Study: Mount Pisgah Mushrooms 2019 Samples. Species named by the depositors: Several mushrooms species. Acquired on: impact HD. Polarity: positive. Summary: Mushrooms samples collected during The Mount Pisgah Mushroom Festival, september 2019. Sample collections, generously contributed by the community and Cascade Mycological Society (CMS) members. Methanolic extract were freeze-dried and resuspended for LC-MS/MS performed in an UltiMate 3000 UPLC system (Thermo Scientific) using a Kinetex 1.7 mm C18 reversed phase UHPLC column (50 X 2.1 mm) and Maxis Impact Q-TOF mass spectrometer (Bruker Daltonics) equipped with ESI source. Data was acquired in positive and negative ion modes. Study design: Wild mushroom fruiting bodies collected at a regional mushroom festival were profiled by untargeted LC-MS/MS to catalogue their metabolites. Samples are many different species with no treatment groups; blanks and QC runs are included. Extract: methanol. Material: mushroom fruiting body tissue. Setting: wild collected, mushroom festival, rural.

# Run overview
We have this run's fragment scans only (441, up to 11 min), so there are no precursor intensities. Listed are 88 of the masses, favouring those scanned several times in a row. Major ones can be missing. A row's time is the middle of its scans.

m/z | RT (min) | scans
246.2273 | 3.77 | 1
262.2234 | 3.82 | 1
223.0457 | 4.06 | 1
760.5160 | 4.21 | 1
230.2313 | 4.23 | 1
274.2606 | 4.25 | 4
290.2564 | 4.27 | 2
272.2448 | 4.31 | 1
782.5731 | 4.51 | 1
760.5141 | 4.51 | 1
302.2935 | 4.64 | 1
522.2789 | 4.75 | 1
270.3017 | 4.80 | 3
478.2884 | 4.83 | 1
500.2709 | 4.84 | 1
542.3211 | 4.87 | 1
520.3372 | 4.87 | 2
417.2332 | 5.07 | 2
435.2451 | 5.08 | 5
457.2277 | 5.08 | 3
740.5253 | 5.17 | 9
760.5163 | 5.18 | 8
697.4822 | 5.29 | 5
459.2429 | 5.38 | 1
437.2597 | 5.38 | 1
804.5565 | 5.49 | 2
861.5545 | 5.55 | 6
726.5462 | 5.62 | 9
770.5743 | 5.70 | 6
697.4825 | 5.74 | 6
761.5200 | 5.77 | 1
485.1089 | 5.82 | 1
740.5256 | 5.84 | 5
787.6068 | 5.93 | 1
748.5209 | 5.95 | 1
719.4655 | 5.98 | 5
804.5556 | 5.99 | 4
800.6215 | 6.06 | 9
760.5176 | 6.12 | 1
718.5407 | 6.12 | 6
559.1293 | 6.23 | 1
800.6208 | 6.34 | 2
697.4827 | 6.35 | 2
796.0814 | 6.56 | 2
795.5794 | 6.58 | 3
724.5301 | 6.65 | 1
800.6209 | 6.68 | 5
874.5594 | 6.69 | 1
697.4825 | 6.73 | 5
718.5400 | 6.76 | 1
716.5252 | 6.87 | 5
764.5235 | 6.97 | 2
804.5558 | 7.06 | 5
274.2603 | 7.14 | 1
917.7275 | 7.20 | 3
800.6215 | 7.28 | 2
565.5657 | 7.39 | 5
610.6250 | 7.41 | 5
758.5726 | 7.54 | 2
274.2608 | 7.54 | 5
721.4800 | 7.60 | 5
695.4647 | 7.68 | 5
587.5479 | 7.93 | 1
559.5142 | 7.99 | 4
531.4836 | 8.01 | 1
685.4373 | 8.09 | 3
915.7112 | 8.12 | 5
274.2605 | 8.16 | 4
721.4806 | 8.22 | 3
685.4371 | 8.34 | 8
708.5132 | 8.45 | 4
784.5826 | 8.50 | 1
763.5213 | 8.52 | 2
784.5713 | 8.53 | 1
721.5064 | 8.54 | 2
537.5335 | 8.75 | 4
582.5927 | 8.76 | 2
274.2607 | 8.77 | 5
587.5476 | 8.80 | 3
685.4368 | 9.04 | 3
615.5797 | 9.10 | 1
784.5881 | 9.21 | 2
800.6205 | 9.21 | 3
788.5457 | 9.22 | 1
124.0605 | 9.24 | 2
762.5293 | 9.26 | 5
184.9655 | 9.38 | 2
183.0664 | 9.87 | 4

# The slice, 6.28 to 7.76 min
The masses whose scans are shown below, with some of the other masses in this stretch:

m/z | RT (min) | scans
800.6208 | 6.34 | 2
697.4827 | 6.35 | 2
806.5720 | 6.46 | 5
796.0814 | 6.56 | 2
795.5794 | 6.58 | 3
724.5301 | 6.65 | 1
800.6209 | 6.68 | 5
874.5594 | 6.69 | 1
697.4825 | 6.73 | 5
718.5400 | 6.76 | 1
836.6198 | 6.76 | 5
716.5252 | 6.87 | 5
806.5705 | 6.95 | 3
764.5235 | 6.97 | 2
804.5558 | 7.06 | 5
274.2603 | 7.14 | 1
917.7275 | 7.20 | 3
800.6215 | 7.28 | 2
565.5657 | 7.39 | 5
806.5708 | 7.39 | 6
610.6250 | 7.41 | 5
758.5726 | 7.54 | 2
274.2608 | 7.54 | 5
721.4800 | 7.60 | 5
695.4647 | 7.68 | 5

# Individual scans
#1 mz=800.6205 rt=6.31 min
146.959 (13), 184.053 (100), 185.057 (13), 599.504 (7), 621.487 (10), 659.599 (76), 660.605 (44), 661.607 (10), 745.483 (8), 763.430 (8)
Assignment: PE 40:2, C45H86NO8P, [M+H]+; phosphatidylethanolamine by its class-specific fragments. Only the total of carbons and double bonds is known.
Assigned peaks:
  621.487 C34H70O7P+
  659.599 C43H79O4+
  660.605 C39H83NO4P+

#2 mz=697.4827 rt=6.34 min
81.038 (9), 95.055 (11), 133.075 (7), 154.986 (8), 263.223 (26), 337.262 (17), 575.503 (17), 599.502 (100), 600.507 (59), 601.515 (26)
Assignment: Ion C39H70O8P+, likely [M+H]+ of C39H69O8P; structure open.

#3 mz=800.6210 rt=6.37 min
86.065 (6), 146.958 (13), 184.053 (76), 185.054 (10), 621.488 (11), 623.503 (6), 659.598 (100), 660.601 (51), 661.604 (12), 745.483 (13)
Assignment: Level 3: PE 40:2 | C45H86NO8P | [M+H]+.
Assigned peaks:
  623.503 C34H72O7P+
  659.598 C43H79O4+

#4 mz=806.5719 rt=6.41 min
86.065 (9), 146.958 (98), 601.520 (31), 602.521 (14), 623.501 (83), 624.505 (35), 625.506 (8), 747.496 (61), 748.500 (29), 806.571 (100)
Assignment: Best ion formula, uncertain: C46H81NO8P+.
Assigned peaks:
  601.520 C39H69O4+
  747.496 C43H72O8P+ loss of C3H9N
  806.571 precursor

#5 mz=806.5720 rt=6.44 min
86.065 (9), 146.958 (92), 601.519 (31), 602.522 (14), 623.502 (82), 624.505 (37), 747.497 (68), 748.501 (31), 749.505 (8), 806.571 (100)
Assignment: Best ion formula, uncertain: C46H81NO8P+.
Assigned peaks:
  601.519 C39H69O4+
  747.497 C43H72O8P+ loss of C3H9N
  806.571 precursor

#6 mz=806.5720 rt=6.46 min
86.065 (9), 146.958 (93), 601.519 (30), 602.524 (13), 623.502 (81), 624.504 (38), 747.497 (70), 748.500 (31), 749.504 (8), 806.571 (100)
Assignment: Best ion formula, uncertain: C46H81NO8P+.
Assigned peaks:
  601.519 C39H69O4+
  747.497 C43H72O8P+ loss of C3H9N
  806.571 precursor

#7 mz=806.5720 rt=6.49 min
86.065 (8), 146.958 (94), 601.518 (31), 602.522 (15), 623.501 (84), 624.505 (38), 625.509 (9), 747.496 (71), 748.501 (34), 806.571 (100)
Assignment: Best ion formula, uncertain: C46H81NO8P+.
Assigned peaks:
  601.518 C39H69O4+
  747.496 C43H72O8P+ loss of C3H9N
  806.571 precursor

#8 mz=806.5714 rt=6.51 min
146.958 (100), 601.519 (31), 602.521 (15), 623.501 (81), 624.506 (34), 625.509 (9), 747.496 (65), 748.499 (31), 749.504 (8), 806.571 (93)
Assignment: Best ion formula, uncertain: C46H81NO8P+.
Assigned peaks:
  601.519 C39H69O4+
  747.496 C43H72O8P+ loss of C3H9N
  806.571 precursor

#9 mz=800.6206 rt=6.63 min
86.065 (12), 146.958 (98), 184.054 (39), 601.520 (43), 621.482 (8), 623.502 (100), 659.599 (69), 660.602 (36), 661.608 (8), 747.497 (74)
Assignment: phosphatidylethanolamine; PE 40:2; C45H86NO8P; [M+H]+. Only the total of carbons and double bonds is known.
Assigned peaks:
  601.520 C39H69O4+
  621.482 C34H70O7P+
  623.502 C34H72O7P+
  659.599 C43H79O4+
  660.602 C39H83NO4P+

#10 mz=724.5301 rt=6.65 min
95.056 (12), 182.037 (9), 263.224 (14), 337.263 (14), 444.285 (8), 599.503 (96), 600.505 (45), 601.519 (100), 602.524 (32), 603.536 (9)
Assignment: Best ion formula, uncertain: C41H75NO7P+.
Assigned peaks:
  263.224 C17H29NO+•
  444.285 C23H43NO5P+
  599.503 C39H67O4+
  601.519 C39H69O4+
  603.536 C39H71O4+

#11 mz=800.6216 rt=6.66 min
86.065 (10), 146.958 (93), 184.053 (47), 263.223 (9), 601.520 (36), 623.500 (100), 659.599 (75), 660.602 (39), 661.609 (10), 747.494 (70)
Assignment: Level 3: PE 40:2 | C45H86NO8P | [M+H]+. Only the total of carbons and double bonds is known.
Assigned peaks:
  601.520 C39H69O4+
  623.500 C34H72O7P+
  659.599 C43H79O4+
  660.602 C43H80O4+•

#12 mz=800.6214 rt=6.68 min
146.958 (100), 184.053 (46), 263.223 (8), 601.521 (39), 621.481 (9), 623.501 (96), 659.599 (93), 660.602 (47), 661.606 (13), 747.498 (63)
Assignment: Fragments are those of a phosphatidylethanolamine. Mass fits PE 40:2, C45H86NO8P, as [M+H]+.
Assigned peaks:
  263.223 C14H31O4+
  601.521 C39H69O4+
  623.501 C34H72O7P+
  659.599 C43H79O4+
  660.602 C39H83NO4P+

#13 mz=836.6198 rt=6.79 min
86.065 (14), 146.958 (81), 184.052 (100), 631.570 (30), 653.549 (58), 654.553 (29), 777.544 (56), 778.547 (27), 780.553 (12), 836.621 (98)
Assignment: Neutral losses: C4H8 to 780.553, C3H9N to 777.544.

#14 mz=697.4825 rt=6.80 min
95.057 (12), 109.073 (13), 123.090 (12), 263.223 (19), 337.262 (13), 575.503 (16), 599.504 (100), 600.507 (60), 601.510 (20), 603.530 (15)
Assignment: Ion C39H70O8P+, likely [M+H]+ of C39H69O8P; structure open.

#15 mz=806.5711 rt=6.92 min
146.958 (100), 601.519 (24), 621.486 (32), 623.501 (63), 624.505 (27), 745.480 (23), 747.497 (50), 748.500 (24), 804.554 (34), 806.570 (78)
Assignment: Best ion formula, uncertain: C46H81NO8P+.
Assigned peaks:
  601.519 C39H69O4+
  747.497 C43H72O8P+ loss of C3H9N
  806.570 precursor

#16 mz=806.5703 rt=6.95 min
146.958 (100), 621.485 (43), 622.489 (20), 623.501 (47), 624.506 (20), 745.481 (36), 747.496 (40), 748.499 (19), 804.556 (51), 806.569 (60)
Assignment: Best ion formula, uncertain: C46H81NO8P+.
Assigned peaks:
  747.496 C43H72O8P+ loss of C3H9N
  806.569 precursor

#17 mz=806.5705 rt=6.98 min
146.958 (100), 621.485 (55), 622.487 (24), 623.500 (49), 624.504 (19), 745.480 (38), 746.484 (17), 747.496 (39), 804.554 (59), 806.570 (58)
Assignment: Best ion formula, uncertain: C46H81NO8P+.
Assigned peaks:
  747.496 C43H72O8P+ loss of C3H9N
  806.570 precursor

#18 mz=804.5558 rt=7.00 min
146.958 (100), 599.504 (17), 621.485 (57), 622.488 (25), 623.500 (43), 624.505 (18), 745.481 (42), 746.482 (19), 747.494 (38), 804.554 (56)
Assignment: Best ion formula, uncertain: C44H80NNaO8P+. A better scan would help confirm this.
Assigned peaks:
  745.481 C41H71NaO8P+ loss of C3H9N
  747.494 C41H73NaO8P+ loss of C3H7N
  804.554 precursor

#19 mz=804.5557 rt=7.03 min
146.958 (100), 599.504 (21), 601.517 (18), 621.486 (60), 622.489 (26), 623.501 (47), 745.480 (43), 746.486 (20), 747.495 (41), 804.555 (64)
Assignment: Best ion formula, uncertain: C44H80NNaO8P+. A better scan would help confirm this.
Assigned peaks:
  745.480 C41H71NaO8P+ loss of C3H9N
  747.495 C41H73NaO8P+ loss of C3H7N
  804.555 precursor

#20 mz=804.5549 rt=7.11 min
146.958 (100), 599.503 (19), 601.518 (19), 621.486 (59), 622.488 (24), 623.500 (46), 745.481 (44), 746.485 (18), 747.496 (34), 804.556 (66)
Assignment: Best ion formula, uncertain: C44H80NNaO8P+. A better scan would help confirm this.
Assigned peaks:
  745.481 C41H71NaO8P+ loss of C3H9N
  747.496 C41H73NaO8P+ loss of C3H7N
  804.556 precursor

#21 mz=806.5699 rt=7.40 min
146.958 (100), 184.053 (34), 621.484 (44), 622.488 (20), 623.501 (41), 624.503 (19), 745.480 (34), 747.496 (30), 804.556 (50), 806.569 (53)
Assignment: Best ion formula, uncertain: C46H81NO8P+.

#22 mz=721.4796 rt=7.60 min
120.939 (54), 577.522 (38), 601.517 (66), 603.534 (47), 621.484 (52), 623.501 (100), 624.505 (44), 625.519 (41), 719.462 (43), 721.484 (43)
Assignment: Best ion formula, uncertain: C39H71NaO8P+.
Assigned peaks:
  577.522 C37H69O4+
  601.517 C37H70NaO4+
  623.501 C39H68NaO4+ loss of H3PO4
  625.519 C39H70NaO4+ loss of HO4P
  721.484 precursor

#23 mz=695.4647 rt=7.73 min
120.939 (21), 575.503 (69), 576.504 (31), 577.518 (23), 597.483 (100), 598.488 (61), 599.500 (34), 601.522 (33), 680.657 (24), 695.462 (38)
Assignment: Likely the lipid PA 34:2 (C37H69O8P, [M+Na]+).

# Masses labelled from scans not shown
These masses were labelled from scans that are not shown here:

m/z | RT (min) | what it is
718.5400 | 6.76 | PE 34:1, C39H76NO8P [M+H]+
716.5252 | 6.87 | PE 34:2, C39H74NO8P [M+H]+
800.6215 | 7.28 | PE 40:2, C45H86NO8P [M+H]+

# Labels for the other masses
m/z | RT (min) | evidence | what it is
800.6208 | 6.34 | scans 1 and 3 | PE 40:2, C45H86NO8P [M+H]+
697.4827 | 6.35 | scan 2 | probably C39H69O8P [M+H]+
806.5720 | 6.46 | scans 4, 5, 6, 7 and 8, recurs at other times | tentatively C46H81NO8P+ (perhaps background, or a peak's tail)
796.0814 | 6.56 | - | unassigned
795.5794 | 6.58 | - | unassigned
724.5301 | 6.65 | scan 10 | tentatively C41H75NO7P+
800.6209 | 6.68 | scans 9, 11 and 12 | PE 40:2, C45H86NO8P [M+H]+
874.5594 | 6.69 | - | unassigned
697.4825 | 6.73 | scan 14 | probably C39H69O8P [M+H]+
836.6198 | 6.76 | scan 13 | unassigned
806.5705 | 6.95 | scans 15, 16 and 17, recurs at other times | tentatively C46H81NO8P+ (perhaps background, or a peak's tail)
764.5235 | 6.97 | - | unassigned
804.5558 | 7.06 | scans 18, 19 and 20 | tentatively C44H80NNaO8P+
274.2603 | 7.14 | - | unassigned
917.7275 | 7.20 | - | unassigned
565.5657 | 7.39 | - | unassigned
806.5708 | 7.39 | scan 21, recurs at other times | tentatively C46H81NO8P+ (perhaps background, or a peak's tail)
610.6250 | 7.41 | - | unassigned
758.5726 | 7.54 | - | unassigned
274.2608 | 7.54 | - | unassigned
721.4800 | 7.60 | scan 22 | tentatively C39H71NaO8P+
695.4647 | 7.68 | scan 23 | likely PA 34:2, C37H69O8P [M+Na]+